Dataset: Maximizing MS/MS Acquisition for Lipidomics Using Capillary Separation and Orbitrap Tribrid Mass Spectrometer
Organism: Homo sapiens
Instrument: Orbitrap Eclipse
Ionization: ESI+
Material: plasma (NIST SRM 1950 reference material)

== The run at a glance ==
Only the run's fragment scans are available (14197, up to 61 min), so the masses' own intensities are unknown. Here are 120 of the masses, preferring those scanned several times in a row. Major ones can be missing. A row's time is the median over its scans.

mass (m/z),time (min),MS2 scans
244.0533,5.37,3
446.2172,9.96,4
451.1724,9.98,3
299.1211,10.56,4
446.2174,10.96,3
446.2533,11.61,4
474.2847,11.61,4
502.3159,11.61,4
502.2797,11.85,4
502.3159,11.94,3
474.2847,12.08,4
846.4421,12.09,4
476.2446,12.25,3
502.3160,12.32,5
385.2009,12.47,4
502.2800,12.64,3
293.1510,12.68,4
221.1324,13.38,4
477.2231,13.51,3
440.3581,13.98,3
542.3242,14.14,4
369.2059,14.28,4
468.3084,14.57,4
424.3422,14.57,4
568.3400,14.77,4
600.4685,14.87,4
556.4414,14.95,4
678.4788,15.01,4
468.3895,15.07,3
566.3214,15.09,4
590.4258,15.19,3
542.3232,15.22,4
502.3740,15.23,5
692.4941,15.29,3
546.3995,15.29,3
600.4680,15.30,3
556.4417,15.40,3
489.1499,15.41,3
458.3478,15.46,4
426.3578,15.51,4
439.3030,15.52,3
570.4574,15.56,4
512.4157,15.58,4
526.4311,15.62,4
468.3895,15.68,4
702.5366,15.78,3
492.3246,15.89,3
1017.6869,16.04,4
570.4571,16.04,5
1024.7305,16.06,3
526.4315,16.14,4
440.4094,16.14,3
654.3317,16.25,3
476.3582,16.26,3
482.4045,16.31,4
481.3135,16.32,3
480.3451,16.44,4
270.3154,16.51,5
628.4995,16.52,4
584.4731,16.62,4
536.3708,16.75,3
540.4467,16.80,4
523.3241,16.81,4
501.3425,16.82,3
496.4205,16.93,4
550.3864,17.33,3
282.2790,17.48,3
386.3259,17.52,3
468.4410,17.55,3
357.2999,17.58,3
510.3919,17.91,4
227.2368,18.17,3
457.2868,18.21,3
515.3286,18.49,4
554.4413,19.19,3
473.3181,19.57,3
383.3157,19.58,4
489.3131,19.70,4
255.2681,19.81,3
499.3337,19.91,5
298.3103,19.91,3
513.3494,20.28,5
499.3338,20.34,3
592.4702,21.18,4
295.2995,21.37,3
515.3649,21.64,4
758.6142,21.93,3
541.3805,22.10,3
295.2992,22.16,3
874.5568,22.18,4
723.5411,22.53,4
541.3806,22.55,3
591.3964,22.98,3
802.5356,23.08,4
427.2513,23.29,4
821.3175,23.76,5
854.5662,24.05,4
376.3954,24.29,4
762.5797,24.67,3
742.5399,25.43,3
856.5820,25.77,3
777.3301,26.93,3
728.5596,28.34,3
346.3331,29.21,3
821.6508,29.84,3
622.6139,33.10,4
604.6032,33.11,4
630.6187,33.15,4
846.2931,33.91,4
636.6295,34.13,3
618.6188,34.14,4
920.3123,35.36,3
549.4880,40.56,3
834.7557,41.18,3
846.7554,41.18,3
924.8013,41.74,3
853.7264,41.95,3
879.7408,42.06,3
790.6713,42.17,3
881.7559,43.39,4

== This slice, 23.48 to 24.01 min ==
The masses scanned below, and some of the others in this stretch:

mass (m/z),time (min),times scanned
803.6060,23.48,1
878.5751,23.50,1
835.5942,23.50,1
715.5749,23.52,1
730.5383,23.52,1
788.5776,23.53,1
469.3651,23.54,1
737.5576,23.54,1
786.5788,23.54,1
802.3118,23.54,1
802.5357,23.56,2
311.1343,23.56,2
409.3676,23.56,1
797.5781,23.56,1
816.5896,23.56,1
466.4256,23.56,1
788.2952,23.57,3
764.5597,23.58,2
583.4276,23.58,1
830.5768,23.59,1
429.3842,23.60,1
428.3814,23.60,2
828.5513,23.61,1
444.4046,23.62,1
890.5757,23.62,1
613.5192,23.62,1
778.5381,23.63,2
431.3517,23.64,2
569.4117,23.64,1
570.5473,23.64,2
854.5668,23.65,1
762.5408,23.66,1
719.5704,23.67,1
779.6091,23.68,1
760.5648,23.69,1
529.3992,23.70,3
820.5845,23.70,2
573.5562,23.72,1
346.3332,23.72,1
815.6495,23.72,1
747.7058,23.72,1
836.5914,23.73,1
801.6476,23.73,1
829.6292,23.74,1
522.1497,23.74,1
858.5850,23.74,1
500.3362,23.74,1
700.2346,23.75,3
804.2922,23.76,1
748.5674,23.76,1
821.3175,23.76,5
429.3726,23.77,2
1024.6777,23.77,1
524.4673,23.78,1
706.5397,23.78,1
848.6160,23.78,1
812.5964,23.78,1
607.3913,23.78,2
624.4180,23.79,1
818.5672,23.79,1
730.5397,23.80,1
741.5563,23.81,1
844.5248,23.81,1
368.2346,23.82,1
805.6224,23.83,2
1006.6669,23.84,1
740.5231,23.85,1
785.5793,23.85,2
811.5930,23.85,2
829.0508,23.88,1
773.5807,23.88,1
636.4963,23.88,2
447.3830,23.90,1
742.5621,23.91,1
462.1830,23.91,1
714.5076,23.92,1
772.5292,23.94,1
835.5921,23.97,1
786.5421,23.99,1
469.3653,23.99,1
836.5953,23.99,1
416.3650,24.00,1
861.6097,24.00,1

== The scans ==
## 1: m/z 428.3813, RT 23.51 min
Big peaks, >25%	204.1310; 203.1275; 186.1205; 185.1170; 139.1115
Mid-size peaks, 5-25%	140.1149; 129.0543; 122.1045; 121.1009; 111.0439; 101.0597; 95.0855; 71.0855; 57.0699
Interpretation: By mass alone: 139.1115 C9H15O+, 129.0543 C6H9O3+, 121.1009 C9H13+, 111.0439 C6H7O2+, 101.0597 C5H9O2+, 95.0855 C7H11+, 71.0855 C5H11+, 57.0699 C4H9+. Formula: undetermined. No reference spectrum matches.

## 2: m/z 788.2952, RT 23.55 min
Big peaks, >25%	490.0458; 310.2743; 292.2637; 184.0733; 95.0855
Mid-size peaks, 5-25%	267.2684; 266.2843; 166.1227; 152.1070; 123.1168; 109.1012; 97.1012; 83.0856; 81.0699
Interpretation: By mass alone: 166.1227 C10H16NO+, 152.1070 C9H14NO+, 123.1168 C9H15+, 109.1012 C8H13+, 97.1012 C7H13+, 95.0855 C7H11+, 83.0856 C6H11+, 81.0699 C6H9+. Formula: undetermined. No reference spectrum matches.

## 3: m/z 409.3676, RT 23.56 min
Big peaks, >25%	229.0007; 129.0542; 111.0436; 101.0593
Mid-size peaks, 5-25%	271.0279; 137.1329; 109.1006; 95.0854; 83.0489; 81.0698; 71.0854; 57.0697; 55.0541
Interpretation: Ion formula probably C26H49O3+.
Peaks: 137.1329 C10H17+; 129.0542 C6H9O3+; 111.0436 C6H7O2+; 109.1006 C8H13+; 101.0593 C5H9O2+; 95.0854 C7H11+; 83.0489 C5H7O+; 81.0698 C6H9+; 71.0854 C5H11+; 57.0697 C4H9+; 55.0541 C4H7+

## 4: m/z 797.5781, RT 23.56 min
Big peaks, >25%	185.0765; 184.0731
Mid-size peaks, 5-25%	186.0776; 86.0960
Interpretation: Probably PC 36:5, C44H78NO8P, as [M+NH4]+.
Peaks: 184.0731 C5H15NO4P+; 86.0960 C5H12N+

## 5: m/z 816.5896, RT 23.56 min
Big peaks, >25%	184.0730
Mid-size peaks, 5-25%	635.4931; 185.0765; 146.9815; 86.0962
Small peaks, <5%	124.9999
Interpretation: Ion formula probably C46H84NNaO7P+. Class: Glycerophospholipids.
Peaks: 146.9815 C2H5NaO4P+; 86.0962 C5H12N+

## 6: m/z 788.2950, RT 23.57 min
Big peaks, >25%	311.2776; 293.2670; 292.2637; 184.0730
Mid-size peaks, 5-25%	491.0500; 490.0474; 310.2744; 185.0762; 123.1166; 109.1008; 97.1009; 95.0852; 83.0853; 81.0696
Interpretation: By mass alone: 123.1166 C9H15+, 109.1008 C8H13+, 97.1009 C7H13+, 95.0852 C7H11+, 83.0853 C6H11+, 81.0696 C6H9+. Formula: undetermined. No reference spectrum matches.

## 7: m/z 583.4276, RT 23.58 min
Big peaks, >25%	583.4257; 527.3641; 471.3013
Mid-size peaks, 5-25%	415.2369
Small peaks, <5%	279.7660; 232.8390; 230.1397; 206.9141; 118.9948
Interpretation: Likely formula C37H59O3P ([M+H]+, ion C37H60O3P+). Class: Benzene and substituted derivatives.
Peaks: 583.4257 C37H60O3P+ precursor; 527.3641 C33H52O3P+; 471.3013 C29H44O3P+
Ranked candidates for C37H59O3P [M+H]+: CCCCC(CC)COP1Oc2c(cc(C(C)(C)C)cc2C(C)(C)C)Cc2cc(C(C)(C)C)cc(C(C)(C)C)c2O1, p=0.09; CCCCCCCCOP1Oc2c(cc(C(C)(C)C)cc2C(C)(C)C)Cc2cc(C(C)(C)C)cc(C(C)(C)C)c2O1, p=0.09; CCCCCCCCOc1c(C(C)(C)C)cc(C(C)(C)C)c2c1Cc1cc(C(C)(C)C)cc(C(C)(C)C)c1OPO2, p=0.03; not listed, p=0.79

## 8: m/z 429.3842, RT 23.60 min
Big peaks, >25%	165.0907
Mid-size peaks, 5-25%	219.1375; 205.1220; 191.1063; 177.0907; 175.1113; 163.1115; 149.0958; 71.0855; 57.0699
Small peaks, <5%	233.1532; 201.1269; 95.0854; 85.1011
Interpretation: By mass alone: 165.0907 C10H13O2+, 163.1115 C11H15O+, 149.0958 C10H13O+, 71.0855 C5H11+, 57.0699 C4H9+. Formula: undetermined. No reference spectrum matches.

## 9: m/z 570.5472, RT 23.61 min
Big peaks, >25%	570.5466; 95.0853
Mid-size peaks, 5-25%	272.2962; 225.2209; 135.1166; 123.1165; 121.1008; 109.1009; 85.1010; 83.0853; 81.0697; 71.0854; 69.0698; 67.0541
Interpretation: By mass alone: 135.1166 C10H15+, 123.1165 C9H15+, 121.1008 C9H13+, 109.1009 C8H13+, 95.0853 C7H11+, 85.1010 C6H13+, 83.0853 C6H11+, 81.0697 C6H9+, 71.0854 C5H11+, 69.0698 C5H9+, 67.0541 C5H7+. Formula: undetermined. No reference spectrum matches.

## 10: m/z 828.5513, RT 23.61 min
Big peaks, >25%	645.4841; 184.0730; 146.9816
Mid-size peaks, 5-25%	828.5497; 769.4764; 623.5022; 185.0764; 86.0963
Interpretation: A weak lead: PC 38:6, C46H80NO8P, [M+Na]+.
Peaks: 828.5497 C46H80NNaO8P+ precursor; 769.4764 C43H71NaO8P+; 623.5022 C41H67O4+; 146.9816 C2H5NaO4P+; 86.0963 C5H12N+

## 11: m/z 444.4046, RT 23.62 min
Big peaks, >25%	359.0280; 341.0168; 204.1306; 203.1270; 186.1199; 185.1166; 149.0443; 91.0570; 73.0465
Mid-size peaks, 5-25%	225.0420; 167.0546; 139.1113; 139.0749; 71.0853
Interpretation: Likely formula C26H50O4 ([M+NH4]+, ion C26H54NO4+). Much of the strong signal is not assigned to this ion.

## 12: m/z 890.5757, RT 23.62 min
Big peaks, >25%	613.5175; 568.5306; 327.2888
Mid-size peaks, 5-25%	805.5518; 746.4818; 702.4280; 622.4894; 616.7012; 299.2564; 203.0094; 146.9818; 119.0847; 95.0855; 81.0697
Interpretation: Ion formula probably C46H85NO13P+. This scan alone may not settle the call.
Peaks: 746.4818 C35H73NO13P+; 622.4894 C33H68NO9+; 613.5175 C40H69O4+; 327.2888 C20H39O3+; 299.2564 C18H35O3+; 203.0094 C7H8O5P+; 119.0847 C9H11+; 95.0855 C7H11+; 81.0697 C6H9+

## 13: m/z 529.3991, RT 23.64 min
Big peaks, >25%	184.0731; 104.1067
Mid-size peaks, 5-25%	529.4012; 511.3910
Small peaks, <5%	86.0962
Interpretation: By mass alone: 104.1067 C5H14NO+. Often a marker: 104.1067 (choline); isomers are possible. Candidate ion formulas, none certain: C32H53N2O4+ 0.69; C25H58N2O7P+ 0.21. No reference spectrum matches.

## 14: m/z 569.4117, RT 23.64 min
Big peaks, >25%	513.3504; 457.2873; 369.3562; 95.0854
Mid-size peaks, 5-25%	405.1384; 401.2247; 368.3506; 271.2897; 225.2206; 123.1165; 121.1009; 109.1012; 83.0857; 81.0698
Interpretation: By mass alone: 123.1165 C9H15+, 121.1009 C9H13+, 109.1012 C8H13+, 95.0854 C7H11+, 83.0857 C6H11+, 81.0698 C6H9+. Formula: undetermined. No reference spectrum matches.

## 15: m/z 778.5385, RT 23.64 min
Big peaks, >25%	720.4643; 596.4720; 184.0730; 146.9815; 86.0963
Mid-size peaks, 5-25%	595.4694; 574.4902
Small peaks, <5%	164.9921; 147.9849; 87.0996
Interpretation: A weak lead: PC 36:6, C44H76NO8P, [M+H]+.
Peaks: 184.0730 C5H15NO4P+; 86.0963 C5H12N+

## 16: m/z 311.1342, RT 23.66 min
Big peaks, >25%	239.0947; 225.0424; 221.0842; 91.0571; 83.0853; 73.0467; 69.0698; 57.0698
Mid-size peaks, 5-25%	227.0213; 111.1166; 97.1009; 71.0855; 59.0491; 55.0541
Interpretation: Likely siloxane background ion.

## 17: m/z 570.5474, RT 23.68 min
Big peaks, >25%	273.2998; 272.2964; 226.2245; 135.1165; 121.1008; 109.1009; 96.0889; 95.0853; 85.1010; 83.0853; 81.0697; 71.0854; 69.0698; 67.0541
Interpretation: By mass alone: 135.1165 C10H15+, 121.1008 C9H13+, 109.1009 C8H13+, 95.0853 C7H11+, 85.1010 C6H13+, 83.0853 C6H11+, 81.0697 C6H9+, 71.0854 C5H11+, 69.0698 C5H9+, 67.0541 C5H7+. Candidate ion formulas, none certain: C35H72NO4+ 0.16. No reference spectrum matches.

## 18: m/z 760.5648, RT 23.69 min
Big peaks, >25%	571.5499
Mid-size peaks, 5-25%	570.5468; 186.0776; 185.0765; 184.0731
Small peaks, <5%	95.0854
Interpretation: Ion formula probably C45H79NO6P+. This ion alone may not settle the call.

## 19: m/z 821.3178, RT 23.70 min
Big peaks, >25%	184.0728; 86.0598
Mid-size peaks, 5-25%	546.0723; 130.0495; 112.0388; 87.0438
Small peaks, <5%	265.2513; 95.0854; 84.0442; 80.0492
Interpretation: By mass alone: 130.0495 C5H8NO3+, 112.0388 C5H6NO2+, 87.0438 C4H7O2+, 86.0598 C4H8NO+. Formula: undetermined. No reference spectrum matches.

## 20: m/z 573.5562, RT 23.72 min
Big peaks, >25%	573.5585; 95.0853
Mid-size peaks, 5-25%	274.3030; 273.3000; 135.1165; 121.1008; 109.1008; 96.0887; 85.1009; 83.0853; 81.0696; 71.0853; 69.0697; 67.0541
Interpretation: By mass alone: 135.1165 C10H15+, 121.1008 C9H13+, 109.1008 C8H13+, 95.0853 C7H11+, 85.1009 C6H13+, 83.0853 C6H11+, 81.0696 C6H9+, 71.0853 C5H11+, 69.0697 C5H9+, 67.0541 C5H7+. Candidate ion formulas, none certain: C34H73N2O4+ 0.24. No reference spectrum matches.

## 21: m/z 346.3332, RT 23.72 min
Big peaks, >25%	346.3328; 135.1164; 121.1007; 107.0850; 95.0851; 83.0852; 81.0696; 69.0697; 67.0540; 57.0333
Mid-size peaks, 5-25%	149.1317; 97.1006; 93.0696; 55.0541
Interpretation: By mass alone: 135.1164 C10H15+, 121.1007 C9H13+, 107.0850 C8H11+, 97.1006 C7H13+, 95.0851 C7H11+, 93.0696 C7H9+, 83.0852 C6H11+, 81.0696 C6H9+, 69.0697 C5H9+, 67.0540 C5H7+, 57.0333 C3H5O+, 55.0541 C4H7+. Formula: undetermined. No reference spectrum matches.

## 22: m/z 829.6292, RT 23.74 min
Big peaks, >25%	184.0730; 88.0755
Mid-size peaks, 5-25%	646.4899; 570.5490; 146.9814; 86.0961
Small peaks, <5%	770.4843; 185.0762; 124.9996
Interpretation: By mass alone: 88.0755 C4H10NO+, 86.0961 C5H12N+. Formula: undetermined. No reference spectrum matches.

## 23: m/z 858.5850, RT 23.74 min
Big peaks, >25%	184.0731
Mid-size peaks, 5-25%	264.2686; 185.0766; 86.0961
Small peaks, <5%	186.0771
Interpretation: Ion formula probably C46H85NO11P+. Class: Glycerophospholipids.
Peaks: 264.2686 C18H34N+; 184.0731 C5H15NO4P+; 86.0961 C5H12N+

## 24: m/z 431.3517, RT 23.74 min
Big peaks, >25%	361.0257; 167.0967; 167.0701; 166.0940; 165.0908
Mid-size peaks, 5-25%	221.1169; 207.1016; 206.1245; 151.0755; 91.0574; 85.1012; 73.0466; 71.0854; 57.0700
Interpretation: By mass alone: 167.0701 C9H11O3+, 165.0908 C10H13O2+, 151.0755 C9H11O2+, 85.1012 C6H13+, 71.0854 C5H11+, 57.0700 C4H9+. Formula: undetermined. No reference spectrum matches.

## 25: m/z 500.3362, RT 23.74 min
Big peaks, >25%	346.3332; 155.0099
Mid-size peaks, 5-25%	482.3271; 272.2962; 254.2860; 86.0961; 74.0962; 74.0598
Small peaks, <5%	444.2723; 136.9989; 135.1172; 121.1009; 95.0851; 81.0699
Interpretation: By mass alone: 86.0961 C5H12N+, 74.0962 C4H12N+, 74.0598 C3H8NO+. Formula: undetermined. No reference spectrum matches.

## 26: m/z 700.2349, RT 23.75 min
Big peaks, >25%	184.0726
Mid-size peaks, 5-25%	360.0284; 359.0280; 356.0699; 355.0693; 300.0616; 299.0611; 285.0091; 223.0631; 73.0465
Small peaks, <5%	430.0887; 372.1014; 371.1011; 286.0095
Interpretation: Likely siloxane background ion. This scan alone may not settle the call.

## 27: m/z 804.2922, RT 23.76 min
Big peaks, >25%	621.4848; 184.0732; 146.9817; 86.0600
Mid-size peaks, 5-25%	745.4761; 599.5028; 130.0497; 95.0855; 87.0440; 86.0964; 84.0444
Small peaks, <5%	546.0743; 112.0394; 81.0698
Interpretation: By mass alone: 130.0497 C5H8NO3+, 95.0855 C7H11+, 87.0440 C4H7O2+, 86.0964 C5H12N+, 86.0600 C4H8NO+, 84.0444 C4H6NO+. Formula: undetermined. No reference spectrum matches.

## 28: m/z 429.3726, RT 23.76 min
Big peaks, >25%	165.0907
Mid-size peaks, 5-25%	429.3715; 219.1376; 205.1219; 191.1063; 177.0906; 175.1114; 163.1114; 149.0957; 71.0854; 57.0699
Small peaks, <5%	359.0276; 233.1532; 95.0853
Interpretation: Ion formula C29H49O2+; adduct and structure open. Class: Prenol lipids.
Peaks: 429.3715 C29H49O2+ precursor; 233.1532 C15H21O2+; 219.1376 C14H19O2+; 205.1219 C13H17O2+; 191.1063 C12H15O2+; 177.0906 C11H13O2+; 175.1114 C12H15O+; 165.0907 C10H13O2+; 163.1114 C11H15O+; 149.0957 C10H13O+; 95.0853 C7H11+; 71.0854 C5H11+; 57.0699 C4H9+

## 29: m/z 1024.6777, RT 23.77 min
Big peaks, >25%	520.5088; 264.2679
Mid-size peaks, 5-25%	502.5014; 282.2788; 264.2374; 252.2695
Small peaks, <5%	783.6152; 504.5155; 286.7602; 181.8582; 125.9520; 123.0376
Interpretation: Ion formula probably C52H98NO18+. This scan alone may not settle the call.
Peaks: 783.6152 C42H87O12+; 282.2788 C18H36NO+; 264.2679 C18H34N+
Ranked candidates for C52H97NO18 [M+H]+: CCCCCCCCCCCCCC=CC(O)C(COC1OC(CO)C(OC2OC(CO)C(OC3OC(CO)C(O)C(O)C3O)C(O)C2O)C(O)C1O)NC(=O)CCCCCCCCCCCCCCC, p=0.18; iGb3Cer d18:1/16:0, CCCCCCCCCCCCCC=CC(O)C(COC1OC(CO)C(OC2OC(CO)C(O)C(OC3OC(CO)C(O)C(O)C3O)C2O)C(O)C1O)NC(=O)CCCCCCCCCCCCCCC, p=0.05; not listed, p=0.77

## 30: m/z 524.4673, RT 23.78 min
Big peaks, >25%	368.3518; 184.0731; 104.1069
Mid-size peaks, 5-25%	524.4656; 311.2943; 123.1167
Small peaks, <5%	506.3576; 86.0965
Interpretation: By mass alone: 123.1167 C9H15+, 104.1069 C5H14NO+. Often a marker: 104.1069 (choline); isomers are possible. Formula: undetermined. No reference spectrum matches.

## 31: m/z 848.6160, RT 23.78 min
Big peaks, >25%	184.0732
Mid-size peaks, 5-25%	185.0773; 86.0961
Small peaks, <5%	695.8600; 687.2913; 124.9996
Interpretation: Ion formula C49H87NO8P+; adduct and structure open. Class: Glycerophospholipids.
Peaks: 184.0732 C5H15NO4P+; 124.9996 C2H6O4P+; 86.0961 C5H12N+

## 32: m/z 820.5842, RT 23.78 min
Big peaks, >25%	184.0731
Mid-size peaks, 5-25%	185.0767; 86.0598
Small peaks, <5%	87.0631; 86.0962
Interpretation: Ion formula C47H83NO8P+; adduct and structure open.
Peaks: 184.0731 C5H15NO4P+; 86.0962 C5H12N+; 86.0598 C4H8NO+

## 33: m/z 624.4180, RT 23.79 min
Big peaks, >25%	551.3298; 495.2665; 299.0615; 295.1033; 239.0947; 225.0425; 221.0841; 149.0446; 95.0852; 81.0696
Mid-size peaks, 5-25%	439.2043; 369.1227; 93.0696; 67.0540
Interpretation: Ion formula probably C38H59NO4P+. This ion alone may not settle the call.

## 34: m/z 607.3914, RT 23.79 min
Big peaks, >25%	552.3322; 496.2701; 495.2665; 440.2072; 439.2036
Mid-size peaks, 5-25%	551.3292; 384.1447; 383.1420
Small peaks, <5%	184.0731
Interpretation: Ion formula probably C38H56O4P+.

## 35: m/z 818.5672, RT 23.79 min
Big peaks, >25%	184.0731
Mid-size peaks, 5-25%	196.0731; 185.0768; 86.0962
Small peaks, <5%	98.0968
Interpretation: Ion formula C47H81NO8P+; adduct and structure open. Class: Glycerophospholipids.
Peaks: 196.0731 C6H15NO4P+; 184.0731 C5H15NO4P+; 86.0962 C5H12N+

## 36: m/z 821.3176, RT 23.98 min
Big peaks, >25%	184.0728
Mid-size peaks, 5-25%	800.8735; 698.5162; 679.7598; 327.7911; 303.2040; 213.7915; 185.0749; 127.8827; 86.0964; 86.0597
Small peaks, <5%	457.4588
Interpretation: By mass alone: 86.0964 C5H12N+, 86.0597 C4H8NO+. Formula: undetermined. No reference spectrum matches.

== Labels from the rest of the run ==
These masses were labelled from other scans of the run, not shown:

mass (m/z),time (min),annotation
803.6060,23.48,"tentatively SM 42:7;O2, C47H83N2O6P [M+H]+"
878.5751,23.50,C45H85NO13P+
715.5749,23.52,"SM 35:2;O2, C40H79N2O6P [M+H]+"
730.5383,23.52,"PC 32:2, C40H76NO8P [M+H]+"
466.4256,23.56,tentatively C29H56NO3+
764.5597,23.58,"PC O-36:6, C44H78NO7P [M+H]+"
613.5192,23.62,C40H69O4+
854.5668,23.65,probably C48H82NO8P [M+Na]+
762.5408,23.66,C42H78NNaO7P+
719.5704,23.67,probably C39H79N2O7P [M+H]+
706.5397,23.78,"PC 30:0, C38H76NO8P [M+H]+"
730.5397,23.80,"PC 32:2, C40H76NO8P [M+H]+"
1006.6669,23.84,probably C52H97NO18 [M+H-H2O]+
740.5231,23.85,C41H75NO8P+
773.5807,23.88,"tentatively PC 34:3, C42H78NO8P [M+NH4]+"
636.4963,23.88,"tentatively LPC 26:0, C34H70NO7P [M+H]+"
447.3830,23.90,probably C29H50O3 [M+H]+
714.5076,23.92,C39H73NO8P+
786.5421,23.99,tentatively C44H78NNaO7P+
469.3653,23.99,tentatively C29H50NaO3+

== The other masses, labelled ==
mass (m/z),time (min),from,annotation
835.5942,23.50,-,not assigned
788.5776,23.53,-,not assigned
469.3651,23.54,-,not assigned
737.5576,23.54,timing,probably [M+Na]+ of the molecule that gives 715.5749 (SM 35:2;O2)
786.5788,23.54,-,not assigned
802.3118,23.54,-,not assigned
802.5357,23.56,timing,probably [M+Na]+ of the molecule that gives 797.5781 (likely PC 36:5)
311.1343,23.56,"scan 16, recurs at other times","probably a siloxane background ion (perhaps background, or a peak's tail)"
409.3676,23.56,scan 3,tentatively C26H49O3+
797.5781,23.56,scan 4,"likely PC 36:5, C44H78NO8P [M+NH4]+"
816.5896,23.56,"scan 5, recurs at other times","tentatively C46H84NNaO7P+ (perhaps background, or a peak's tail)"
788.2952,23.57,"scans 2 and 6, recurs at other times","not assigned (perhaps background, or a peak's tail)"
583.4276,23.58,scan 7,probably C37H59O3P [M+H]+
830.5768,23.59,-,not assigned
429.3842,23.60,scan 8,not assigned
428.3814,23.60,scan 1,not assigned
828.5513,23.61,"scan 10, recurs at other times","tentatively PC 38:6, C46H80NO8P [M+Na]+ (perhaps background, or a peak's tail)"
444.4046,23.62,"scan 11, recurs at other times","probably C26H50O4 [M+NH4]+ (the spectrum may be mixed) (perhaps background, or a peak's tail)"
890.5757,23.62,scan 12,tentatively C46H85NO13P+
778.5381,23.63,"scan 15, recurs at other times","tentatively PC 36:6, C44H76NO8P [M+H]+ (perhaps background, or a peak's tail)"
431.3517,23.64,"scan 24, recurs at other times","not assigned (perhaps background, or a peak's tail)"
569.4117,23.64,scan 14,not assigned
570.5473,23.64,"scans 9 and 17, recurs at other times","not assigned (perhaps background, or a peak's tail)"
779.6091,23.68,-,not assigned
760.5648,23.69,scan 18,tentatively C45H79NO6P+
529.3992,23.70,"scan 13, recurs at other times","not assigned (perhaps background, or a peak's tail)"
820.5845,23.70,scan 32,C47H83NO8P+
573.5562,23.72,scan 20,not assigned
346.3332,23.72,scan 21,not assigned
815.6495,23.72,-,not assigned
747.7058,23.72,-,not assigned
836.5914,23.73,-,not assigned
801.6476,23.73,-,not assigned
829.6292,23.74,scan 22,not assigned
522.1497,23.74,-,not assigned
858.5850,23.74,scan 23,tentatively C46H85NO11P+
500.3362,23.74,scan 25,not assigned
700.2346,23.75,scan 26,probably a siloxane background ion
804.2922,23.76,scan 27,not assigned
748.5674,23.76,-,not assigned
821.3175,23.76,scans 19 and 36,not assigned
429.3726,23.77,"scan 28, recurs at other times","C29H49O2+ (perhaps background, or a peak's tail)"
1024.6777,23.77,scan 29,tentatively C52H98NO18+
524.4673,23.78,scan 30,not assigned
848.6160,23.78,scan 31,C49H87NO8P+
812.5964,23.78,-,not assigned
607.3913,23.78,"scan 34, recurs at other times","tentatively C38H56O4P+ (perhaps background, or a peak's tail)"
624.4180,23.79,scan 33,tentatively C38H59NO4P+
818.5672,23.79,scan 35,C47H81NO8P+
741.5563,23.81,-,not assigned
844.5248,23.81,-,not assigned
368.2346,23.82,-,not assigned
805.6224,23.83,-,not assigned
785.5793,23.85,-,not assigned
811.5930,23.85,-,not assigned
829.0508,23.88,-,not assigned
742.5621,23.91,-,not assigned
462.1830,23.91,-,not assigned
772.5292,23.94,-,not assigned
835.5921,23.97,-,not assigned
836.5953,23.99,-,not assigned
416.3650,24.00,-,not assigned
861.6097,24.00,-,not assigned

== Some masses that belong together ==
- At 23.52 min, 2 masses probably come from one molecule, SM 35:2;O2 (C40H79N2O6P): 715.5749 [M+H]+ and 737.5576 [M+Na]+.
- At 23.56 min, 2 masses probably come from one molecule, likely PC 36:5 (C44H78NO8P): 797.5781 [M+NH4]+ and 802.5357 [M+Na]+.